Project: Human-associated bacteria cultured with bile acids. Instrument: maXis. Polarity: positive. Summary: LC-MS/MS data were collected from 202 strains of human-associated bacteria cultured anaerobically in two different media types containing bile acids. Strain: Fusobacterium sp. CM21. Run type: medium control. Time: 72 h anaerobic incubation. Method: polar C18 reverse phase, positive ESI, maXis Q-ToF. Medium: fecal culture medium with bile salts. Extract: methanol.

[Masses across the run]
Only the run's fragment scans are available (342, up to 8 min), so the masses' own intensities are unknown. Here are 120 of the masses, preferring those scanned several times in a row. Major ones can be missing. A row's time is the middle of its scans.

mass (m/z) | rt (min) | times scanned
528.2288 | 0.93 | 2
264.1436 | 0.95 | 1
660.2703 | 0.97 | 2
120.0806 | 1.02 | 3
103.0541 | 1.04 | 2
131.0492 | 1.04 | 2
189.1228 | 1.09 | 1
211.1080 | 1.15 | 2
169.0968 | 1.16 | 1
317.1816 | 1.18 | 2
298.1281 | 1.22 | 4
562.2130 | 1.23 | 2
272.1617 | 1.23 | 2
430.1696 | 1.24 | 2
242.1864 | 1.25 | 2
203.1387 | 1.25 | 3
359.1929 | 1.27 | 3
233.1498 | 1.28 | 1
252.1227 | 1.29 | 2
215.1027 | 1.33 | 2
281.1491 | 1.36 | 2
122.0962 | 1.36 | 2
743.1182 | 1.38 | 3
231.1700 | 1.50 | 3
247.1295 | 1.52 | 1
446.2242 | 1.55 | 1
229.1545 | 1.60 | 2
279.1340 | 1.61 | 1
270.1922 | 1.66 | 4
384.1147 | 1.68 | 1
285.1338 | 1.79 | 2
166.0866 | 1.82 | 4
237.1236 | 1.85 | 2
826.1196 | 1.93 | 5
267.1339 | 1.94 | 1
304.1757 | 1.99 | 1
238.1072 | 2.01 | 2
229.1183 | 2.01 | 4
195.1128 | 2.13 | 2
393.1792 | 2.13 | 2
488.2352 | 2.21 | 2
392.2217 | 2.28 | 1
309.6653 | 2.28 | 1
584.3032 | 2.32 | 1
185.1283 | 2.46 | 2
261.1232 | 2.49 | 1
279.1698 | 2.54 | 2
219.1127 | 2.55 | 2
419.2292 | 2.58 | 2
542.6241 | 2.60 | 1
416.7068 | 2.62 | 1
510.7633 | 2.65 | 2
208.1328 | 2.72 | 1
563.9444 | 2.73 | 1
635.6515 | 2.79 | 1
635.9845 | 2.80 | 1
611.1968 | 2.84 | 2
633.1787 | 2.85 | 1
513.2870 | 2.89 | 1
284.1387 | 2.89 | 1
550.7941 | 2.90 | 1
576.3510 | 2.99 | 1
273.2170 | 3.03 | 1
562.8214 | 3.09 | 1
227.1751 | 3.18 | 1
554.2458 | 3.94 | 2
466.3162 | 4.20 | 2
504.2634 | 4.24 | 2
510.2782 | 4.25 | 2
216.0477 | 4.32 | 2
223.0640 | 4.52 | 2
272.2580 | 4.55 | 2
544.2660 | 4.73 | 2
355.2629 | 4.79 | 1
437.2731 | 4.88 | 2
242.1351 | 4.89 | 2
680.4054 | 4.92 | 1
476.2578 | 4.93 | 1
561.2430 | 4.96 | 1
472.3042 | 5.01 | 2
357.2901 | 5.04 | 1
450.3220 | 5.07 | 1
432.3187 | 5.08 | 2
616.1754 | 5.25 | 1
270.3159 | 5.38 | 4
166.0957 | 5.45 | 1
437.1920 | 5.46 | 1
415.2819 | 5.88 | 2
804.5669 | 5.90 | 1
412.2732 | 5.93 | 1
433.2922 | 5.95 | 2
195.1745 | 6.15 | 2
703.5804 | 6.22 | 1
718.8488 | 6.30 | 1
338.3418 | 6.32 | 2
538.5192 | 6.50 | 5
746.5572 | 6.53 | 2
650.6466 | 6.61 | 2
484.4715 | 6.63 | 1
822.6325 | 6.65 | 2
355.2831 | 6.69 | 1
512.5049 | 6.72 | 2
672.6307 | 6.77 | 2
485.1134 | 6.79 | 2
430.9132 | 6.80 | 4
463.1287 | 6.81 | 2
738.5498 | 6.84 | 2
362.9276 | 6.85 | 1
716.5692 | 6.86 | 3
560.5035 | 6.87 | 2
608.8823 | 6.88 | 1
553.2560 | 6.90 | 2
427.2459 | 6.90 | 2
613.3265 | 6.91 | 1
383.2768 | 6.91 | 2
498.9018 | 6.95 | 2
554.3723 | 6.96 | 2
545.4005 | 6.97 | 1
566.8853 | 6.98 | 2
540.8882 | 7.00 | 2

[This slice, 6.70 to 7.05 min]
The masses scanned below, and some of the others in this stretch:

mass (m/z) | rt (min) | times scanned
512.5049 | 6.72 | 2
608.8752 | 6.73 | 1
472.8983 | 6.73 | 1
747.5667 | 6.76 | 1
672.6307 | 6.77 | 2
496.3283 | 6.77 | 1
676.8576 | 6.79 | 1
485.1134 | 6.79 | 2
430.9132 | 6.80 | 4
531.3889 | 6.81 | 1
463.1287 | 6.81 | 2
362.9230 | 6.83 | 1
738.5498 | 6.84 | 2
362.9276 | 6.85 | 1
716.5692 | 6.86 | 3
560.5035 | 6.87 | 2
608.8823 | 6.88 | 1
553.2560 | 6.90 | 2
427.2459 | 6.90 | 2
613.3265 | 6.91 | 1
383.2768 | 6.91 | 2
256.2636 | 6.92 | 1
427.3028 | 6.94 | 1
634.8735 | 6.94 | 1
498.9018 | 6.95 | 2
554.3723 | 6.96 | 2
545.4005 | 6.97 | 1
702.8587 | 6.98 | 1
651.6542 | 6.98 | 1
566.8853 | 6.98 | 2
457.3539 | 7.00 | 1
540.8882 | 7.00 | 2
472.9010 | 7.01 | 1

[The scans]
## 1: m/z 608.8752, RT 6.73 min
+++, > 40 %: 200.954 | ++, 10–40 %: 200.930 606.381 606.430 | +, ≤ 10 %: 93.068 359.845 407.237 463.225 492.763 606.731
Reads as inorganic or metal-containing ion. A better scan would help confirm this.

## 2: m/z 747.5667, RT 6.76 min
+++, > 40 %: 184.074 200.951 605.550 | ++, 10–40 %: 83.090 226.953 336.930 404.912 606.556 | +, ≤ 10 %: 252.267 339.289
Likely formula C40H76NO8P ([M+NH4]+, ion C40H80N2O8P+). Class: Glycerophospholipids.
Annotated peaks:
- 184.074 = C5H15NO4P+
- 252.267 = C17H34N+
- 339.289 = C21H39O3+
- 606.556 = C35H77NO4P+

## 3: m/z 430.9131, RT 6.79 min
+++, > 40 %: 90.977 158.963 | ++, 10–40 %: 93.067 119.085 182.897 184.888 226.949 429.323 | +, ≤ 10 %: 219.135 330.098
Reads as salt cluster ion.

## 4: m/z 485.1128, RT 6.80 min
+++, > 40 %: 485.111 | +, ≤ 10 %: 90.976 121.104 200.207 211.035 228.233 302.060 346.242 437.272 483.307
Best ion formula, uncertain: C23H21F3N2NaO3S+. This ion alone may not settle the call.

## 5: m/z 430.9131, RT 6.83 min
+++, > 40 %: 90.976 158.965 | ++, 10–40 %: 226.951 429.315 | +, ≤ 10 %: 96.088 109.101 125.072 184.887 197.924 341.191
Reads as salt cluster ion.

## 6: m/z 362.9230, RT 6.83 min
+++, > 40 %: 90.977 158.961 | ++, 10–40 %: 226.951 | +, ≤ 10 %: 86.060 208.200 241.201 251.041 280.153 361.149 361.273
Reads as salt cluster ion.

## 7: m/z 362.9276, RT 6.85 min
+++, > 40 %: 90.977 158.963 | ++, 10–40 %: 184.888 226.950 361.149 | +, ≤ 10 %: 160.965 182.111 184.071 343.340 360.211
Reads as salt cluster ion.

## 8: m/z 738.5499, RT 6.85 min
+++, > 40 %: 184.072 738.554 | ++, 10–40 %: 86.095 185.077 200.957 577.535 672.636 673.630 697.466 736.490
Best ion formula, uncertain: C41H77N3O6P+. A better scan would help confirm this.

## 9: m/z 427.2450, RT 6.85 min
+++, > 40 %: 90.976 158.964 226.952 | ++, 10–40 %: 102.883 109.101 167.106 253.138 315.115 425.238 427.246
Best ion formula, uncertain: C24H36NaO5+. A better scan would help confirm this. Much of the strong signal is not assigned to this ion.

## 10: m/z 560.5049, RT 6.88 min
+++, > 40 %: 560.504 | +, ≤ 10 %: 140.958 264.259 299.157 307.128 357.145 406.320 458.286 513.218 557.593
Best ion formula, uncertain: C34H67NNaO3+. This ion alone may not settle the call.

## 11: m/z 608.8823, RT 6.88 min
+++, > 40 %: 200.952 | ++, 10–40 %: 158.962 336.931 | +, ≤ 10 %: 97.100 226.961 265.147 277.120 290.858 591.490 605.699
Reads as inorganic or metal-containing ion. A better scan would help confirm this.

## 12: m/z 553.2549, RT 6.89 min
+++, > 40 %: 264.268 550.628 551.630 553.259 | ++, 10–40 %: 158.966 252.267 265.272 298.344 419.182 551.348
Not annotated.

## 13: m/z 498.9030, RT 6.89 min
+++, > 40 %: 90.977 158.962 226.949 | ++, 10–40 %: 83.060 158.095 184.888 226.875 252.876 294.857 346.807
Reads as salt cluster ion.

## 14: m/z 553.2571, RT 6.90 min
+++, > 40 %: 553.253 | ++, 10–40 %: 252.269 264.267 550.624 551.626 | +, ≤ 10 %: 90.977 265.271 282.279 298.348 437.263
No confident match or formula.

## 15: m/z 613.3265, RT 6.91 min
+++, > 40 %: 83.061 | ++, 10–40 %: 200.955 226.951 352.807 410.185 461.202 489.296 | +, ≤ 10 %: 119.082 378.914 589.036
Best ion formula, uncertain: C34H37N12+. A better scan would help confirm this.
Annotated peaks:
- 83.061 = C4H7N2+
- 410.185 = C22H20N9+

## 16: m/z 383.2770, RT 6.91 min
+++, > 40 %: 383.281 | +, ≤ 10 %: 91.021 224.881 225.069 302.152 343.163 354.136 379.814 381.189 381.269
Best ion formula, uncertain: C22H39O5+. A better scan would help confirm this.

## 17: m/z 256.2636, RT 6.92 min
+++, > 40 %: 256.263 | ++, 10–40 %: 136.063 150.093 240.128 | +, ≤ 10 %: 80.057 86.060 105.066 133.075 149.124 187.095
Ion formula C16H34NO+; adduct and structure open. A better scan would help confirm this.

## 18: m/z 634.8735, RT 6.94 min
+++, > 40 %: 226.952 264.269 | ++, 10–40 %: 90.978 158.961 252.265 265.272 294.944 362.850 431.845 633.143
Reads as salt cluster ion. A better scan would help confirm this.

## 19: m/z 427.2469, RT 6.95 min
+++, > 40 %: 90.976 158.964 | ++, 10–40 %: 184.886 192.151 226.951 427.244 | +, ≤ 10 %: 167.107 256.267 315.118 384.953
Best ion formula, uncertain: C24H36NaO5+. A better scan would help confirm this. Much of the strong signal is not assigned to this ion.

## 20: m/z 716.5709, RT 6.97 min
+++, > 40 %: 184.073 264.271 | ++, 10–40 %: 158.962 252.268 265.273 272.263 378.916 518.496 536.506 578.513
Precursor loses C6H12O6 to 536.506.

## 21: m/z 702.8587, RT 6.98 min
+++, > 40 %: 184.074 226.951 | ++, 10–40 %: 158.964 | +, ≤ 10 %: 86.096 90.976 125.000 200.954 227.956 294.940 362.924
Reads as salt cluster ion. A better scan would help confirm this.

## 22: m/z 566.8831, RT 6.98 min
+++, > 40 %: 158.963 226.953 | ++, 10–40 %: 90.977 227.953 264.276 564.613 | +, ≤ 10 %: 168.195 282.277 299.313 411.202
Reads as inorganic or metal-containing ion. A better scan would help confirm this.

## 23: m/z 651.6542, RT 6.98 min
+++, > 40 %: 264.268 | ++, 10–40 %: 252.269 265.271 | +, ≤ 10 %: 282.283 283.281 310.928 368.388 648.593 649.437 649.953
Formula candidates: C45H83N2+, score 0.10.

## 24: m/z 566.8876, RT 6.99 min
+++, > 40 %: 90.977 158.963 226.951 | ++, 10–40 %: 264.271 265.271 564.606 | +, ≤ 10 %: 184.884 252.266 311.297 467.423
Reads as salt cluster ion. A better scan would help confirm this.

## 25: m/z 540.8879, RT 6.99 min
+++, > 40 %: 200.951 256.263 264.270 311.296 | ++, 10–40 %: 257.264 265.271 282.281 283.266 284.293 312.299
Reads as inorganic or metal-containing ion. A better scan would help confirm this.

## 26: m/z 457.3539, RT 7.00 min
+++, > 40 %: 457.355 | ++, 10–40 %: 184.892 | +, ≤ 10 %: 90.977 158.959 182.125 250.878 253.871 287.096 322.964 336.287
No confident match or formula.

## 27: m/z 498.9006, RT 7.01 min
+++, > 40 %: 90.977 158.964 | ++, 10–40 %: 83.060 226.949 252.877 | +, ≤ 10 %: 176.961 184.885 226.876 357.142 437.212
Reads as salt cluster ion.

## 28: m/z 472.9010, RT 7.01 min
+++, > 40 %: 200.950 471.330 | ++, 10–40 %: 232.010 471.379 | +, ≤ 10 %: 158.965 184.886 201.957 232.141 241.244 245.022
Reads as inorganic or metal-containing ion. A better scan would help confirm this.

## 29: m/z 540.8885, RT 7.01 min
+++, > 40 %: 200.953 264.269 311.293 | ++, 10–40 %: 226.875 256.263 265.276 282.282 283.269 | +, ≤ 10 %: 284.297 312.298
Reads as inorganic or metal-containing ion. A better scan would help confirm this.

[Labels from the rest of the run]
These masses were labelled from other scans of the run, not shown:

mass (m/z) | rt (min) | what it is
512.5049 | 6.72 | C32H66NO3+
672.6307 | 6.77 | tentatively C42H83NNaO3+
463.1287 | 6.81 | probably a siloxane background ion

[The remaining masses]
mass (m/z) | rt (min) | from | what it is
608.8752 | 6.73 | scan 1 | probably an inorganic or metal-containing ion
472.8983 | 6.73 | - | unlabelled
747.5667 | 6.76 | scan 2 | probably C40H76NO8P [M+NH4]+
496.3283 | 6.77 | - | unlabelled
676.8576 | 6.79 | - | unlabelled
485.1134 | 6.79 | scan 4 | tentatively C23H21F3N2NaO3S+
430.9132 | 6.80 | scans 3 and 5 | probably a salt cluster ion
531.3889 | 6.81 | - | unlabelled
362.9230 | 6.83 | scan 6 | probably a salt cluster ion
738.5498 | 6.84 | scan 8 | tentatively C41H77N3O6P+
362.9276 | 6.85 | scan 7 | probably a salt cluster ion
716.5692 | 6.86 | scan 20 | unlabelled
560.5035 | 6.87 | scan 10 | tentatively C34H67NNaO3+
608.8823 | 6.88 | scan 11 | probably an inorganic or metal-containing ion
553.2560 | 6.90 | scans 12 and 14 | unlabelled
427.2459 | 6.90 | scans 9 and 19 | tentatively C24H36NaO5+ (the spectrum may be mixed)
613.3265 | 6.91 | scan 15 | tentatively C34H37N12+
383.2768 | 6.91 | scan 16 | tentatively C22H39O5+
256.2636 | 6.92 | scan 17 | probably C16H34NO+
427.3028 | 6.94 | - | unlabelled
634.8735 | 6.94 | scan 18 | probably a salt cluster ion
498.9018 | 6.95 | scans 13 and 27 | probably a salt cluster ion
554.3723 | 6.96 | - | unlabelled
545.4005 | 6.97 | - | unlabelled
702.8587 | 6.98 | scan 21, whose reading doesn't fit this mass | unlabelled
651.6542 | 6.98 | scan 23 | unlabelled
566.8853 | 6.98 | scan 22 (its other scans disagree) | probably an inorganic or metal-containing ion
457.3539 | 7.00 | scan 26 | unlabelled
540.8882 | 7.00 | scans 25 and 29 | probably an inorganic or metal-containing ion
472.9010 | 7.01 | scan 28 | probably an inorganic or metal-containing ion